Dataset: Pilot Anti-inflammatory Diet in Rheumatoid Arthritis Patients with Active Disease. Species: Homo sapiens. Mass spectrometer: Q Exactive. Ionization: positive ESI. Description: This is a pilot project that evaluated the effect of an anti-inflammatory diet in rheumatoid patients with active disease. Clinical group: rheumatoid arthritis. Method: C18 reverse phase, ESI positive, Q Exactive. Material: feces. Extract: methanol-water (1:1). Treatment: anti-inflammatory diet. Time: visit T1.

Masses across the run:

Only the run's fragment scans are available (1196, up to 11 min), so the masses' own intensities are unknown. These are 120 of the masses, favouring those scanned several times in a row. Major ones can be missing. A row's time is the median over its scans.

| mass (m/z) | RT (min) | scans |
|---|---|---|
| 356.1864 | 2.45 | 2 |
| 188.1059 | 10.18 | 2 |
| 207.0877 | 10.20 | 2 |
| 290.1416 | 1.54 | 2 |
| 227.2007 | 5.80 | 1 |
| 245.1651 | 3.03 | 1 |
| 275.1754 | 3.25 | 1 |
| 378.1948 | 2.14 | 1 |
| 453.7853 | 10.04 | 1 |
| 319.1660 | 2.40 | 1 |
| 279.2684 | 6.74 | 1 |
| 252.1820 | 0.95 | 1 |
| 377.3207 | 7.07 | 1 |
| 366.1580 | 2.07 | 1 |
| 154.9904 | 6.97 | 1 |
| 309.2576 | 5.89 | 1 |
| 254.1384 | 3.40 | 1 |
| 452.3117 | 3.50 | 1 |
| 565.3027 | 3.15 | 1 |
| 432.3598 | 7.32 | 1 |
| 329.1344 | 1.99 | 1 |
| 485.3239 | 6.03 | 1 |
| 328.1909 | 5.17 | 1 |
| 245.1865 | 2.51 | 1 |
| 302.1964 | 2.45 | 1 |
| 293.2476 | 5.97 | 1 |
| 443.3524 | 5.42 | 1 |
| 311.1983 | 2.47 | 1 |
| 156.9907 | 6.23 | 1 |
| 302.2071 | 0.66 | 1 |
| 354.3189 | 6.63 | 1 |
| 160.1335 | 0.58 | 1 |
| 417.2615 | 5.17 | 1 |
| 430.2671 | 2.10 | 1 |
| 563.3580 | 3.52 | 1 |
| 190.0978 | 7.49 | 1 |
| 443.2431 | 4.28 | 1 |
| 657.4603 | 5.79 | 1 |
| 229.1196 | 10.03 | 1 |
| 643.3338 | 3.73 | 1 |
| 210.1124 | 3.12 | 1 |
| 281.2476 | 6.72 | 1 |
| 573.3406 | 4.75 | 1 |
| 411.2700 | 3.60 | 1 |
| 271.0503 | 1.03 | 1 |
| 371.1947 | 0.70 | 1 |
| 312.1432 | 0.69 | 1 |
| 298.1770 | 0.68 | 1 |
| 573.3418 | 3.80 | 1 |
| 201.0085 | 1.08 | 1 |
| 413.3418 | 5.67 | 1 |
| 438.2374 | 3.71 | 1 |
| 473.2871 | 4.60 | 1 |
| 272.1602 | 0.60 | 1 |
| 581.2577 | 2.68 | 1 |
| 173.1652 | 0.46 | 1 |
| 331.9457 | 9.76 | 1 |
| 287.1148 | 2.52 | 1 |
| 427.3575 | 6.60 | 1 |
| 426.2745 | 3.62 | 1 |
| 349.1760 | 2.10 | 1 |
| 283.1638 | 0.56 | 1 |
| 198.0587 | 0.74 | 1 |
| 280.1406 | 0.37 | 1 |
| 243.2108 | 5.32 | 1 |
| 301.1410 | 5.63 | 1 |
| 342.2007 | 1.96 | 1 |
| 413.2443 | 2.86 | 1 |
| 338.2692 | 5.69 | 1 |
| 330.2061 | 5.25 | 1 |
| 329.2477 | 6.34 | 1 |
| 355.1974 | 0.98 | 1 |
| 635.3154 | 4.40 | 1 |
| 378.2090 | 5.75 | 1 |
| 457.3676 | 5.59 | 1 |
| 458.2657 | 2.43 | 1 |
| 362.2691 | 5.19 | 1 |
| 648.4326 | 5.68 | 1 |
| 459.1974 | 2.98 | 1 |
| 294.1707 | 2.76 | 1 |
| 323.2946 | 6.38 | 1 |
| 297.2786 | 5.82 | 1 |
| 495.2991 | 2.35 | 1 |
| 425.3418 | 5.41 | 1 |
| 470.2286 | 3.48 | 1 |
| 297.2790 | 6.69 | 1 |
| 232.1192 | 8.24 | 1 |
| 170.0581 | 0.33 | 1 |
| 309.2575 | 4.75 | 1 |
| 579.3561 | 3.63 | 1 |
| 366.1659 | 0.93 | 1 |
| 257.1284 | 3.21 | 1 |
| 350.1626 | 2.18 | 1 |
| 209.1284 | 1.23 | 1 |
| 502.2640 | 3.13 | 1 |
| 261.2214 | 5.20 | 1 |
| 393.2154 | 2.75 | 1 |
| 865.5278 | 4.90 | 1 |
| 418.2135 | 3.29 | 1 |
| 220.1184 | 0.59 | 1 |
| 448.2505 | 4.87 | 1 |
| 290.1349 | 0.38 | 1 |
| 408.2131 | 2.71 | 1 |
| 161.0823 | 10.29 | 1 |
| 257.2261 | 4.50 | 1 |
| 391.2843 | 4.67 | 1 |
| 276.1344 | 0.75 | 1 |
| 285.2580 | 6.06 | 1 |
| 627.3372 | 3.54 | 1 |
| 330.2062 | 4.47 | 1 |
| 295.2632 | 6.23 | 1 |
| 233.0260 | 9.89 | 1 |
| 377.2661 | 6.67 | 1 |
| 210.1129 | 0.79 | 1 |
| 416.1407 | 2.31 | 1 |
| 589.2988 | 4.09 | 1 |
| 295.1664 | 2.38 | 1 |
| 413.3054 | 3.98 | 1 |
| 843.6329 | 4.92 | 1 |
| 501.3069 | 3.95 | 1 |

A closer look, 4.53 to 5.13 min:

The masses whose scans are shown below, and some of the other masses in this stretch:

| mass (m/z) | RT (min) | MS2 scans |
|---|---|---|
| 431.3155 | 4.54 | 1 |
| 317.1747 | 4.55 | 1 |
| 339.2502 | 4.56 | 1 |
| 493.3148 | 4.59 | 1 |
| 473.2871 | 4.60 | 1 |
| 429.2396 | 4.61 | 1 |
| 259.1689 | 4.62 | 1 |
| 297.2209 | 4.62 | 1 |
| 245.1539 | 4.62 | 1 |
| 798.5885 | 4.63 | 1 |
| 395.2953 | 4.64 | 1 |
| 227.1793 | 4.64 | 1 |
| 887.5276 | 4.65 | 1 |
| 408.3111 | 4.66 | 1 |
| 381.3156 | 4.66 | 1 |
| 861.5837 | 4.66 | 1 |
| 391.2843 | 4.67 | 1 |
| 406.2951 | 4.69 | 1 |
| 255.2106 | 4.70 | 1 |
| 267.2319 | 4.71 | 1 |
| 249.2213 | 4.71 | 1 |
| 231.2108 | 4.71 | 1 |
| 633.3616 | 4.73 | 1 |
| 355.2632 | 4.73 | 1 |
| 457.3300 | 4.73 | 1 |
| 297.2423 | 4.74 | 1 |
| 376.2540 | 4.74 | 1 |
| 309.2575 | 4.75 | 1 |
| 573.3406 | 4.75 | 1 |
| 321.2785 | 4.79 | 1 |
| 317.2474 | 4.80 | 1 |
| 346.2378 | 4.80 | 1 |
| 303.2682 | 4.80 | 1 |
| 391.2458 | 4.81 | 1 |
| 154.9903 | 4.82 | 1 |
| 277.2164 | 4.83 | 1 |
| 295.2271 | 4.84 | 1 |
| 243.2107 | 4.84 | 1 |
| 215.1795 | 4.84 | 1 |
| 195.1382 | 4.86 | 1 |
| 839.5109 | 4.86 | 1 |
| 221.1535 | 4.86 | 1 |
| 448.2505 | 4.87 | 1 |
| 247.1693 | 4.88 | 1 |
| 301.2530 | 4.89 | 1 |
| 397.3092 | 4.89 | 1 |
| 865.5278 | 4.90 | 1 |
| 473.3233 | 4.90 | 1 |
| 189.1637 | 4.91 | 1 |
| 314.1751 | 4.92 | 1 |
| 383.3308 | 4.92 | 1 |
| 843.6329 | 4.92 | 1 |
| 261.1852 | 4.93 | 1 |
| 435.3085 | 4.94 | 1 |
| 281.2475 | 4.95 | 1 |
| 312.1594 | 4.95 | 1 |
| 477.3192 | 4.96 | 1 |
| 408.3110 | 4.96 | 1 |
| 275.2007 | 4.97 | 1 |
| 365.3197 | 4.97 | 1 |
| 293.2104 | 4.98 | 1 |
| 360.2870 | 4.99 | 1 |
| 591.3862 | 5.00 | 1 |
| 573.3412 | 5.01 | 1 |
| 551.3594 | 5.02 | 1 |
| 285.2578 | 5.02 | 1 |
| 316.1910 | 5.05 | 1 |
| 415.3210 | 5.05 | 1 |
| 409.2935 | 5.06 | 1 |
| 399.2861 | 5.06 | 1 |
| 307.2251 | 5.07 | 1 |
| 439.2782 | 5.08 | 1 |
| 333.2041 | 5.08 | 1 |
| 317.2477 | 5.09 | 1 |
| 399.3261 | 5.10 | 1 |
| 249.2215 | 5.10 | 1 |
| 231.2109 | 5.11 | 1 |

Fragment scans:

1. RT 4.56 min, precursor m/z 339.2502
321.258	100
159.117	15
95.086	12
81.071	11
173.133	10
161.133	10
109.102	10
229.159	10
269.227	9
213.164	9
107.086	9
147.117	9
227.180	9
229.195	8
Tentative composition C18H36NaO4+. The call may need more than this one scan.

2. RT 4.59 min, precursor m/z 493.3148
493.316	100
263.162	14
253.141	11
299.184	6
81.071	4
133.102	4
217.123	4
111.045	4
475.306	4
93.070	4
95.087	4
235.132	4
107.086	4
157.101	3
Precursor loses H2O to 475.306. By mass alone: 133.102 C10H13+, 111.045 C6H7O2+, 107.086 C8H11+, 93.070 C7H9+, 81.071 C6H9+. Tentative formulas, best first: C26H46NaO7+ 0.34.

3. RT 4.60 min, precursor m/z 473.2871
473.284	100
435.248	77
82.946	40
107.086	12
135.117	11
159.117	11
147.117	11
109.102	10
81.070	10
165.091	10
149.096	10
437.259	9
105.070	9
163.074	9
By mass alone: 159.117 C12H15+, 147.117 C11H15+, 135.117 C10H15+, 109.102 C8H13+, 107.086 C8H11+, 105.070 C8H9+, 81.070 C6H9+.

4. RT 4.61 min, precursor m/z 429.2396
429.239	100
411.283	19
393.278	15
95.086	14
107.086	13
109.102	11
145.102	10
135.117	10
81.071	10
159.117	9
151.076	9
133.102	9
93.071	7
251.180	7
By mass alone: 159.117 C12H15+, 145.102 C11H13+, 135.117 C10H15+, 133.102 C10H13+, 109.102 C8H13+, 107.086 C8H11+, 95.086 C7H11+, 93.071 C7H9+, 81.071 C6H9+.

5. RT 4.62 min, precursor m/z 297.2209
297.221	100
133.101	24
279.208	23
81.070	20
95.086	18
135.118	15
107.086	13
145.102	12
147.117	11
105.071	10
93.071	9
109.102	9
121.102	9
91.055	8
Tentative composition C21H29O+. Estimated probability 0.77.
Chance of each structure for C21H28O [M+H]+:
  10% C#CC1(O)CCC2C3CC=C4C=CCCC4C3CCC21CC
  90% something else
Peak assignments:
  81.070: C6H9+
  91.055: C7H7+
  93.071: C7H9+
  95.086: C7H11+
  105.071: C8H9+ (loss of C13H20O)
  107.086: C8H11+ (loss of C13H18O)
  109.102: C8H13+ (loss of C13H16O)
  121.102: C9H13+ (loss of C12H16O)
  133.101: C10H13+ (loss of C11H16O)
  135.118: C10H15+ (loss of C11H14O)
  145.102: C11H13+ (loss of C10H16O)
  147.117: C11H15+ (loss of C10H14O)
  297.221: precursor

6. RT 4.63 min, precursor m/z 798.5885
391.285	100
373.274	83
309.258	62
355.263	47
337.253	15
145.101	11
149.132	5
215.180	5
Likely 12-Ketolithocholic acid, CC(CCC(=O)O)C1CCC2C3CCC4CC(O)CCC4(C)C3CC(=O)C12C or a close isomer (C24H38O4, [2M+NH4]+). This ion alone may not settle the call. Estimated probability 0.76.
Peak assignments:
  145.101: C11H13+
  149.132: C11H17+
  215.180: C16H23+
  309.258: C23H33+
  337.253: C24H33O+
  355.263: C24H35O2+
  373.274: C24H37O3+
  391.285: C24H39O4+

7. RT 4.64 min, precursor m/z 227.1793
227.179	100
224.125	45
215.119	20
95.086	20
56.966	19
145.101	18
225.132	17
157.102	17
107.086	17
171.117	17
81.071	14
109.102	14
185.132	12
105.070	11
Tentative composition C17H23+. Estimated probability 0.65.
Peak assignments:
  81.071: C6H9+ (loss of C11H14)
  95.086: C7H11+ (loss of C10H12)
  105.070: C8H9+ (loss of C9H14)
  107.086: C8H11+ (loss of C9H12)
  109.102: C8H13+ (loss of C9H10)
  145.101: C11H13+ (loss of C6H10)
  157.102: C12H13+ (loss of C5H10)
  171.117: C13H15+ (loss of C4H8)
  185.132: C14H17+ (loss of C3H6)
  227.179: precursor

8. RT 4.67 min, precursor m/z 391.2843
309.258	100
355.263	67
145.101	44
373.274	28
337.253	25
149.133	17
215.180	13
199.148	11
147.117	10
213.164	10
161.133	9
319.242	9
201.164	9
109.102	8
Appears at about the same time as scan 6, and the two masses fit one molecule, C24H38O4, as [2M+NH4]+ there and [M+H]+ here. [M+H]+ of 12-Ketolithocholic acid (C24H38O4); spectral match. CC(CCC(=O)O)C1CCC2C3CCC4CC(O)CCC4(C)C3CC(=O)C12C.
Peak assignments:
  109.102: C8H13+
  145.101: C11H13+
  147.117: C11H15+
  149.133: C11H17+
  161.133: C12H17+
  199.148: C15H19+ (loss of C9H20O4)
  201.164: C15H21+ (loss of C9H18O4)
  213.164: C16H21+ (loss of C8H18O4)
  215.180: C16H23+ (loss of C8H16O4)
  309.258: C23H33+
  319.242: C24H31+
  337.253: C24H33O+ (loss of 3 H2O)
  355.263: C24H35O2+ (loss of 2 H2O)
  373.274: C24H37O3+ (loss of H2O)

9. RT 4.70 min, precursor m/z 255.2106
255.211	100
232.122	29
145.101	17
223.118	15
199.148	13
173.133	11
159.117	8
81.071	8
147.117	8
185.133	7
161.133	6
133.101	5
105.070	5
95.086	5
Ion formula C19H27+; adduct and structure open. Estimated probability 0.96.
Peak assignments:
  81.071: C6H9+ (loss of C13H18)
  95.086: C7H11+ (loss of C12H16)
  105.070: C8H9+ (loss of C11H18)
  133.101: C10H13+ (loss of C9H14)
  145.101: C11H13+ (loss of C8H14)
  147.117: C11H15+ (loss of C8H12)
  159.117: C12H15+ (loss of C7H12)
  161.133: C12H17+ (loss of C7H10)
  173.133: C13H17+ (loss of C6H10)
  185.133: C14H17+ (loss of C5H10)
  199.148: C15H19+ (loss of C4H8)
  255.211: precursor

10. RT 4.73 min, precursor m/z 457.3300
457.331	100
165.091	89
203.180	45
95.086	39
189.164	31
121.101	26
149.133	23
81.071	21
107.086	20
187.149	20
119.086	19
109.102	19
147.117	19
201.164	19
Tentative composition C29H45O4+. Estimated probability 0.53.
Peak assignments:
  81.071: C6H9+
  95.086: C7H11+
  107.086: C8H11+
  109.102: C8H13+
  119.086: C9H11+
  121.101: C9H13+
  147.117: C11H15+
  149.133: C11H17+
  165.091: C10H13O2+
  187.149: C14H19+
  189.164: C14H21+
  201.164: C15H21+
  203.180: C15H23+
  457.331: precursor

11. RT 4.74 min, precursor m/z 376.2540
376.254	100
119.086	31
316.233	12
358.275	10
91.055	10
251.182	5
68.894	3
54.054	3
Precursor loses C2H4O2 to 316.233. By mass alone: 119.086 C9H11+, 91.055 C7H7+. Possible markers: 91.055 (benzyl or tropylium).

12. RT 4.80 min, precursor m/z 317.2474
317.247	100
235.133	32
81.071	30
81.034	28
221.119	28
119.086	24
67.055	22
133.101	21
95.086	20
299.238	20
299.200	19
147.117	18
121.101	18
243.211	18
Ion formula C21H33O2+; adduct and structure open. Estimated probability 1.00.
Chance of each structure for C21H32O2 [M+H]+:
  5% 5beta-pregnan-3,20-dione, CC(=O)C1CCC2C3CCC4CC(=O)CCC4(C)C3CCC12C
  5% pregn-20-yne-3,17-diol, (3alpha,5beta,17alpha)-, C#CC1(O)CCC2C3CCC4CC(O)CCC4(C)C3CCC21C
  90% something else
Peak assignments:
  67.055: C5H7+
  81.034: C5H5O+
  81.071: C6H9+
  95.086: C7H11+
  119.086: C9H11+ (loss of C12H22O2)
  121.101: C9H13+ (loss of C12H20O2)
  133.101: C10H13+ (loss of C11H20O2)
  147.117: C11H15+ (loss of C10H18O2)
  243.211: C18H27+ (loss of C3H6O2)
  299.238: C21H31O+ (loss of H2O)
  317.247: precursor

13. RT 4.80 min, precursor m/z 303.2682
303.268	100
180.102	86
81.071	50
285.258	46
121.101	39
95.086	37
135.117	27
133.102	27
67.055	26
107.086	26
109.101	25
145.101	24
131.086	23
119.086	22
Ion formula C21H35O+; adduct and structure open. Estimated probability 1.00.
Peak assignments:
  67.055: C5H7+
  81.071: C6H9+
  95.086: C7H11+
  107.086: C8H11+ (loss of C13H24O)
  109.101: C8H13+ (loss of C13H22O)
  119.086: C9H11+ (loss of C12H24O)
  121.101: C9H13+ (loss of C12H22O)
  131.086: C10H11+ (loss of C11H24O)
  133.102: C10H13+ (loss of C11H22O)
  135.117: C10H15+ (loss of C11H20O)
  145.101: C11H13+ (loss of C10H22O)
  285.258: C21H33+ (loss of H2O)
  303.268: precursor

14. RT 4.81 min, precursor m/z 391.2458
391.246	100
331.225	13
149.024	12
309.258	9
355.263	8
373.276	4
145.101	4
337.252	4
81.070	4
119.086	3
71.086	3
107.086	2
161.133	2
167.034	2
Likely formula C21H36O5 ([M+Na]+, ion C21H36NaO5+). Estimated probability 0.75.
Peak assignments:
  71.086: C5H11+
  81.070: C6H9+
  107.086: C8H11+
  119.086: C9H11+
  145.101: C11H13+
  149.024: C8H5O3+
  161.133: C12H17+
  167.034: C8H7O4+
  331.225: C19H32NaO3+ (loss of C2H4O2)
  391.246: precursor

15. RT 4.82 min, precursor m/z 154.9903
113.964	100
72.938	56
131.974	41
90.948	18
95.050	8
Likely inorganic or metal-containing ion. Estimated probability 0.80.

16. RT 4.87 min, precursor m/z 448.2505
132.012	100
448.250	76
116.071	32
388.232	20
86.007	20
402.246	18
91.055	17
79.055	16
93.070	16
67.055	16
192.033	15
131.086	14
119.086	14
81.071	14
Precursor loses CH2O2 to 402.246. By mass alone: 131.086 C10H11+, 119.086 C9H11+, 116.071 C5H10NO2+, 93.070 C7H9+, 91.055 C7H7+, 81.071 C6H9+, 79.055 C6H7+, 67.055 C5H7+. Possible markers: 91.055 (benzyl or tropylium). Tentative formulas, best first: C25H38NO4S+ 0.40.

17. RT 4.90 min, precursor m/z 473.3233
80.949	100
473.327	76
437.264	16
Tentative composition C27H46NaO5+. This ion alone may not settle the call. Much of the strong signal is not assigned to this ion.

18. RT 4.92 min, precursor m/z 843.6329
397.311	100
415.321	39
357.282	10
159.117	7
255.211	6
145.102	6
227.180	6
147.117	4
By mass alone: 159.117 C12H15+, 145.102 C11H13+.

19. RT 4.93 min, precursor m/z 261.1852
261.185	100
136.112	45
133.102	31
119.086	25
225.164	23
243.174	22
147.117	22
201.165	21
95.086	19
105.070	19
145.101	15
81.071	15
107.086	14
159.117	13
Ion formula C17H25O2+; adduct and structure open. Possibly formed in the source. Estimated probability 0.99.
Peak assignments:
  81.071: C6H9+ (loss of C11H16O2)
  95.086: C7H11+ (loss of C10H14O2)
  105.070: C8H9+ (loss of C9H16O2)
  107.086: C8H11+ (loss of C9H14O2)
  119.086: C9H11+ (loss of C8H14O2)
  133.102: C10H13+ (loss of C7H12O2)
  145.101: C11H13+ (loss of C6H12O2)
  147.117: C11H15+ (loss of C6H10O2)
  159.117: C12H15+ (loss of C5H10O2)
  201.165: C15H21+ (loss of C2H4O2)
  225.164: C17H21+ (loss of 2 H2O)
  243.174: C17H23O+ (loss of H2O)
  261.185: precursor

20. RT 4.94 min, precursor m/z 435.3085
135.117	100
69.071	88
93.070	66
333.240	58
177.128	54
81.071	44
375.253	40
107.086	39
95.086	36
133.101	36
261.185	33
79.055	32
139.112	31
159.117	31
Ion formula C26H43O5+; adduct and structure open. Estimated probability 0.92.
Peak assignments:
  69.071: C5H9+
  79.055: C6H7+
  81.071: C6H9+
  93.070: C7H9+
  95.086: C7H11+
  107.086: C8H11+
  133.101: C10H13+
  135.117: C10H15+
  139.112: C9H15O+
  159.117: C12H15+
  177.128: C12H17O+
  261.185: C17H25O2+ (loss of C9H18O3)

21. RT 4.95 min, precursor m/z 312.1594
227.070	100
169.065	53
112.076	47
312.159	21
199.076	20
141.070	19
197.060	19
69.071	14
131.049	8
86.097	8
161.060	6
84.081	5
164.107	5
[M+H]+ of C19H21NO3, probably Piperettine, O=C(C=CC=CC=Cc1ccc2c(c1)OCO2)N1CCCCC1. Estimated probability 0.72.
Chance of each structure for C19H21NO3 [M+H]+:
  72% Piperettine, O=C(C=CC=CC=Cc1ccc2c(c1)OCO2)N1CCCCC1
  28% something else
Peak assignments:
  69.071: C5H9+
  84.081: C5H10N+ tetrahydropyridinium (piperidine type)
  86.097: C5H12N+ (*N1CCCCC1)
  112.076: C6H10NO+ (*C(=O)N1CCCCC1)
  131.049: C9H7O+ (loss of C10H15NO2)
  141.070: C11H9+ (loss of C8H13NO3)
  161.060: C10H9O2+ (loss of C9H13NO)
  164.107: C10H14NO+ (*C=CC=CC(=O)N1CCCCC1)
  169.065: C12H9O+ (loss of C7H13NO2)
  197.060: C13H9O2+ (loss of C6H13NO)
  199.076: C13H11O2+ (*C=CC=CC=Cc1ccc2c(c1)OCO2)
  227.070: C14H11O3+ (*C(=O)C=CC=CC=Cc1ccc2c(c1)OCO2)
  312.159: precursor

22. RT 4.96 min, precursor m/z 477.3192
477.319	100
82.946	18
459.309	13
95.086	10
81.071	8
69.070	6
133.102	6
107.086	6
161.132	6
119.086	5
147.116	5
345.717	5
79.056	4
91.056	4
Tentative composition C26H46NaO6+. Estimated probability 0.66.
Peak assignments:
  69.070: C5H9+
  81.071: C6H9+
  95.086: C7H11+
  107.086: C8H11+
  119.086: C9H11+
  133.102: C10H13+
  147.116: C11H15+
  161.132: C12H17+
  459.309: C26H44NaO5+ (loss of H2O)
  477.319: precursor

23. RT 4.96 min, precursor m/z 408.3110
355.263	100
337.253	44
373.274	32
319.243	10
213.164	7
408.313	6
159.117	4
Tentatively 7alpha-hydroxy-3-oxo-5beta-cholan-24-oate, CC(CCC(=O)O)C1CCC2C3C(O)CC4CC(=O)CCC4(C)C3CCC12C or a related isomer (C24H38O4, [M+NH4]+). Estimated probability 0.68.
Peak assignments:
  159.117: C12H15+
  213.164: C16H21+
  319.243: C24H31+
  337.253: C24H33O+
  355.263: C24H35O2+ (loss of 2 H2O + NH3)
  373.274: C24H37O3+ (loss of H2O + NH3)
  408.313: precursor

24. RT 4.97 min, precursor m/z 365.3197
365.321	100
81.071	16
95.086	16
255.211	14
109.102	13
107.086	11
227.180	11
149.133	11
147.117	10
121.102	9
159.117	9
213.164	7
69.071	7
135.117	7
Ion formula C27H41+; adduct and structure open. Estimated probability 0.99. Likely class: Steroids and steroid derivatives.
Peak assignments:
  69.071: C5H9+
  81.071: C6H9+
  95.086: C7H11+
  107.086: C8H11+
  109.102: C8H13+
  121.102: C9H13+
  135.117: C10H15+
  147.117: C11H15+
  149.133: C11H17+
  159.117: C12H15+
  213.164: C16H21+ (loss of C11H20)
  227.180: C17H23+ (loss of C10H18)
  255.211: C19H27+ (loss of C8H14)
  365.321: precursor

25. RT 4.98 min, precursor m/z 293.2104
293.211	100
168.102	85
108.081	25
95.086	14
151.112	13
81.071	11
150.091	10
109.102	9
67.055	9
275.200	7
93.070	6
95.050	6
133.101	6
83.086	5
Ion formula C18H29O3+; adduct and structure open.

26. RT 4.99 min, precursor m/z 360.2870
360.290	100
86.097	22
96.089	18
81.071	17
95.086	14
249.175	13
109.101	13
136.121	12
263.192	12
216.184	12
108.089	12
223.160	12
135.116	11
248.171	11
By mass alone: 109.101 C8H13+, 95.086 C7H11+, 86.097 C5H12N+, 81.071 C6H9+. Possible markers: 86.097 (leucine or isoleucine immonium).

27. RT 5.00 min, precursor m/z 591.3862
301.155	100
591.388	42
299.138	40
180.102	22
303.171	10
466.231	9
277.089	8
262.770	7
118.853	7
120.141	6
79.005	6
Tentative formulas, best first: C29H55N2O10+ 0.12.

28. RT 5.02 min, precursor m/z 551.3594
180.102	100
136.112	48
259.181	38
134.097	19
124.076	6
By mass alone: 136.112 C9H14N+, 134.097 C9H12N+, 124.076 C7H10NO+. Tentative formulas, best first: C32H47N4O4+ 0.11.

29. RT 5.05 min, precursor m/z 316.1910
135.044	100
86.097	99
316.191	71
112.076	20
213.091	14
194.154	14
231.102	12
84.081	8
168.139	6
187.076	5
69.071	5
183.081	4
Level 3: C19H25NO3 | [M+H]+ | piperettine or isomer | O=C(CCCCC=Cc1ccc2c(c1)OCO2)N1CCCCC1.
Peak assignments:
  84.081: C5H10N+
  86.097: C5H12N+
  112.076: C6H10NO+
  135.044: C8H7O2+ (loss of C11H19NO)
  187.076: C12H11O2+ (loss of C7H15NO)
  194.154: C12H20NO+ (loss of C7H6O2)
  213.091: C14H13O2+ (loss of C5H13NO)
  231.102: C14H15O3+ (loss of C5H11N)
  316.191: precursor

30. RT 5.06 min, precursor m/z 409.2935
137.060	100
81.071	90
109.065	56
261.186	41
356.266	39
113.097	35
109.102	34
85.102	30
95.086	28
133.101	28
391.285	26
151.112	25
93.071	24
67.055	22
Precursor loses H2O to 391.285. By mass alone: 151.112 C10H15O+, 133.101 C10H13+, 113.097 C7H13O+, 109.102 C8H13+, 109.065 C7H9O+, 95.086 C7H11+, 93.071 C7H9+, 85.102 C6H13+, 81.071 C6H9+, 67.055 C5H7+.

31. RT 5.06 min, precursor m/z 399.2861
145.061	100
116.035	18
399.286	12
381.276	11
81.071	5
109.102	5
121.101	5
Ion formula C21H39N2O5+; adduct and structure open. Estimated probability 0.92.
Peak assignments:
  81.071: C6H9+
  109.102: C8H13+
  116.035: C4H6NO3+
  121.101: C9H13+
  145.061: C5H9N2O3+
  381.276: C21H37N2O4+ (loss of H2O)
  399.286: precursor

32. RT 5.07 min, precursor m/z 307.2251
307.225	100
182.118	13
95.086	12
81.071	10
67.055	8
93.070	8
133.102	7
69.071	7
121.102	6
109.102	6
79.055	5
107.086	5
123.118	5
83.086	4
By mass alone: 123.118 C9H15+, 121.102 C9H13+, 109.102 C8H13+, 107.086 C8H11+, 95.086 C7H11+, 93.070 C7H9+, 83.086 C6H11+, 81.071 C6H9+, 79.055 C6H7+, 69.071 C5H9+, 67.055 C5H7+.

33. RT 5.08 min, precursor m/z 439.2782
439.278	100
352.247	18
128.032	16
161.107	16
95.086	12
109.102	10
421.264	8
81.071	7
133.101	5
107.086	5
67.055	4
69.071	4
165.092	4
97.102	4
Likely formula C21H40N2O6 ([M+Na]+, ion C21H40N2NaO6+). This ion alone may not settle the call. Estimated probability 0.93.
Peak assignments:
  67.055: C5H7+
  69.071: C5H9+
  81.071: C6H9+
  95.086: C7H11+
  97.102: C7H13+
  107.086: C8H11+
  109.102: C8H13+
  128.032: C3H7NNaO3+
  133.101: C10H13+
  161.107: C10H13N2+
  165.092: C10H13O2+
  352.247: C18H35NNaO4+ (loss of C3H5NO2)
  439.278: precursor

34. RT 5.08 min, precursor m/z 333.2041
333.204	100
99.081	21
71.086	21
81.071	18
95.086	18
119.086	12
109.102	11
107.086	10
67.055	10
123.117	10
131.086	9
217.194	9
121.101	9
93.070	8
Tentative composition C18H30NaO4+. The call may need more than this one scan. Estimated probability 0.61.
Peak assignments:
  67.055: C5H7+
  71.086: C5H11+
  81.071: C6H9+
  93.070: C7H9+
  95.086: C7H11+
  99.081: C6H11O+
  107.086: C8H11+
  109.102: C8H13+
  119.086: C9H11+
  121.101: C9H13+
  123.117: C9H15+
  131.086: C10H11+
  333.204: precursor

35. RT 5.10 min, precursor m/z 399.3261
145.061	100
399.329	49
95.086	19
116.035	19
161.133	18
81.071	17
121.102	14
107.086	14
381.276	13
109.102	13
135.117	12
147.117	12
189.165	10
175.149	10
Ion formula C27H43O2+; adduct and structure open. Estimated probability 1.00. Likely class: Steroids and steroid derivatives.
Chance of each structure:
  11% 3beta,7beta-Dihydroxy-5beta-cholestan-26-oic acid, CC(CCCC(C)C1CCC2C3C(O)CC4CC(O)CCC4(C)C3CCC12C)C(=O)O as [M+H-2H2O]+
  10% 3-hydroxy-5-cholestenoic acid, CC(CCCC(C)C1CCC2C3CC=C4CC(O)CCC4(C)C3CCC12C)C(=O)O as [M+H-H2O]+
  79% something else
Peak assignments:
  81.071: C6H9+
  95.086: C7H11+
  107.086: C8H11+
  109.102: C8H13+
  121.102: C9H13+
  135.117: C10H15+
  147.117: C11H15+
  161.133: C12H17+
  175.149: C13H19+
  189.165: C14H21+
  399.329: precursor

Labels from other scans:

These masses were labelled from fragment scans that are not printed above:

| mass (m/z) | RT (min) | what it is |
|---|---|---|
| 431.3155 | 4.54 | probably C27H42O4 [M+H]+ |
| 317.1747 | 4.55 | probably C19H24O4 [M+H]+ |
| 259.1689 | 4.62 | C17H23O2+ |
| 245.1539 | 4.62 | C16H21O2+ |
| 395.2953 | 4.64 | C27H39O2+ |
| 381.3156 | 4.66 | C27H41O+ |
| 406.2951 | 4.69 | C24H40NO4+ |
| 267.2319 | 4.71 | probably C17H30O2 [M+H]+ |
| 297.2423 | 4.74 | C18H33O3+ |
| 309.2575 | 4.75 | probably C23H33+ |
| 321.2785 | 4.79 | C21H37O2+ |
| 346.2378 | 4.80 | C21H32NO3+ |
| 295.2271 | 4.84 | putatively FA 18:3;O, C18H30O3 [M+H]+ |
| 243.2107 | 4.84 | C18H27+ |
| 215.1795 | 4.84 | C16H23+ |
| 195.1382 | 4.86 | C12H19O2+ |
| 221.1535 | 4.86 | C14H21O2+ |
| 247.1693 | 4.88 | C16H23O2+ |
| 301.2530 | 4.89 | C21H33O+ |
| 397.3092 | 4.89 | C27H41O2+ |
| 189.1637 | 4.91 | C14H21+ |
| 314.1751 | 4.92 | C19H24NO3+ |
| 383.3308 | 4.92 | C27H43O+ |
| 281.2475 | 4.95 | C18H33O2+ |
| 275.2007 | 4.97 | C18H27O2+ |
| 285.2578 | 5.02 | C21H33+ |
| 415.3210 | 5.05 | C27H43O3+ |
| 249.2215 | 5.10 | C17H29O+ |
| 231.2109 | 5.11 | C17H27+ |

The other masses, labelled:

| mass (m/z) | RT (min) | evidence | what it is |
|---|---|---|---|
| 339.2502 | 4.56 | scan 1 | tentatively C18H36NaO4+ |
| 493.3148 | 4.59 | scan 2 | unknown |
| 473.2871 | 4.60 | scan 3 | unknown |
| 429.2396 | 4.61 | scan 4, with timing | probably [M+K]+ of the molecule that gives 391.2843 (putatively 12-Ketolithocholic acid) |
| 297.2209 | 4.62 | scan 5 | tentatively C21H29O+ |
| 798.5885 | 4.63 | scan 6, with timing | probably [2M+NH4]+ of the molecule that gives 391.2843 (putatively 12-Ketolithocholic acid) |
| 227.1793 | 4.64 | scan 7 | tentatively C17H23+ |
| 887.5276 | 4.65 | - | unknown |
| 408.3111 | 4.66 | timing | probably [M+NH4]+ of the molecule that gives 391.2843 (putatively 12-Ketolithocholic acid) |
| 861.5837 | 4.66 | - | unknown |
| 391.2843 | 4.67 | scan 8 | putatively 12-Ketolithocholic acid, C24H38O4 [M+H]+ |
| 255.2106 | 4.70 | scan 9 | C19H27+ |
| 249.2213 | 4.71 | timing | probably [M+H-H2O]+ of the molecule that gives 267.2319 (C17H30O2) |
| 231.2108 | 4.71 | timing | probably [M+H-2H2O]+ of the molecule that gives 267.2319 (C17H30O2) |
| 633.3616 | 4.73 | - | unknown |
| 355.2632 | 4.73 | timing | probably [M+H-2H2O]+ of the molecule that gives 391.2843 (putatively 12-Ketolithocholic acid) |
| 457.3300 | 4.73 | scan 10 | tentatively C29H45O4+ |
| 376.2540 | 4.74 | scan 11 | unknown |
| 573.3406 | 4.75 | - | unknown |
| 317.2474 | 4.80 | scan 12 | C21H33O2+ |
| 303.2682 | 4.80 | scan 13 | C21H35O+ |
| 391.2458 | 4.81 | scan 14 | probably C21H36O5 [M+Na]+ |
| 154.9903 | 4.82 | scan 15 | probably an inorganic or metal-containing ion |
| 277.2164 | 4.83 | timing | probably [M+H-H2O]+ of the molecule that gives 295.2271 (putatively FA 18:3;O) |
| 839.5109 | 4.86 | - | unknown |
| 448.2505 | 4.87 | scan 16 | unknown |
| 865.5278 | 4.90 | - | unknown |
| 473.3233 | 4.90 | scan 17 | tentatively C27H46NaO5+ (the spectrum may be mixed) |
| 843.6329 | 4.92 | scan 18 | unknown |
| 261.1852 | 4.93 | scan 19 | C17H25O2+ |
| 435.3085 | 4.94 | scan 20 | C26H43O5+ |
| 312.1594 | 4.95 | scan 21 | likely Piperettine, C19H21NO3 [M+H]+ |
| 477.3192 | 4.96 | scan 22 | tentatively C26H46NaO6+ |
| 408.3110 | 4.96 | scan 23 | tentatively 7alpha-hydroxy-3-oxo-5beta-cholan-24-oate or an isomer, C24H38O4 [M+NH4]+ |
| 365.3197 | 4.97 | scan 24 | C27H41+ |
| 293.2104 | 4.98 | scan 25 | probably C18H29O3+ |
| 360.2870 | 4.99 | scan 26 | unknown |
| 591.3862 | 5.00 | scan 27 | unknown |
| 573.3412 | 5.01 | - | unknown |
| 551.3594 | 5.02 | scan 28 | unknown |
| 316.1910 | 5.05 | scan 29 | tentatively piperettine or an isomer, C19H25NO3 [M+H]+ |
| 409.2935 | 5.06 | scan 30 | unknown |
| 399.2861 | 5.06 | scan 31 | C21H39N2O5+ |
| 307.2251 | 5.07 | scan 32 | unknown |
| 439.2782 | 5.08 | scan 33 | probably C21H40N2O6 [M+Na]+ |
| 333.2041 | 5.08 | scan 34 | tentatively C18H30NaO4+ |
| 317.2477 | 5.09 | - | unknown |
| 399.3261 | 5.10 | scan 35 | C27H43O2+ |

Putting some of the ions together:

- At 4.67 min, 5 masses probably come from one molecule, putatively 12-Ketolithocholic acid (C24H38O4): 391.2843 [M+H]+, 408.3111 [M+NH4]+, 429.2396 [M+K]+, 355.2632 [M+H-2H2O]+ and 798.5885 [2M+NH4]+.
- At 4.71 min, 3 masses probably come from one molecule, C17H30O2: 267.2319 [M+H]+, 249.2213 [M+H-H2O]+ and 231.2108 [M+H-2H2O]+.
- At 4.84 min, 2 masses probably come from one molecule, putatively FA 18:3;O (C18H30O3): 295.2271 [M+H]+ and 277.2164 [M+H-H2O]+.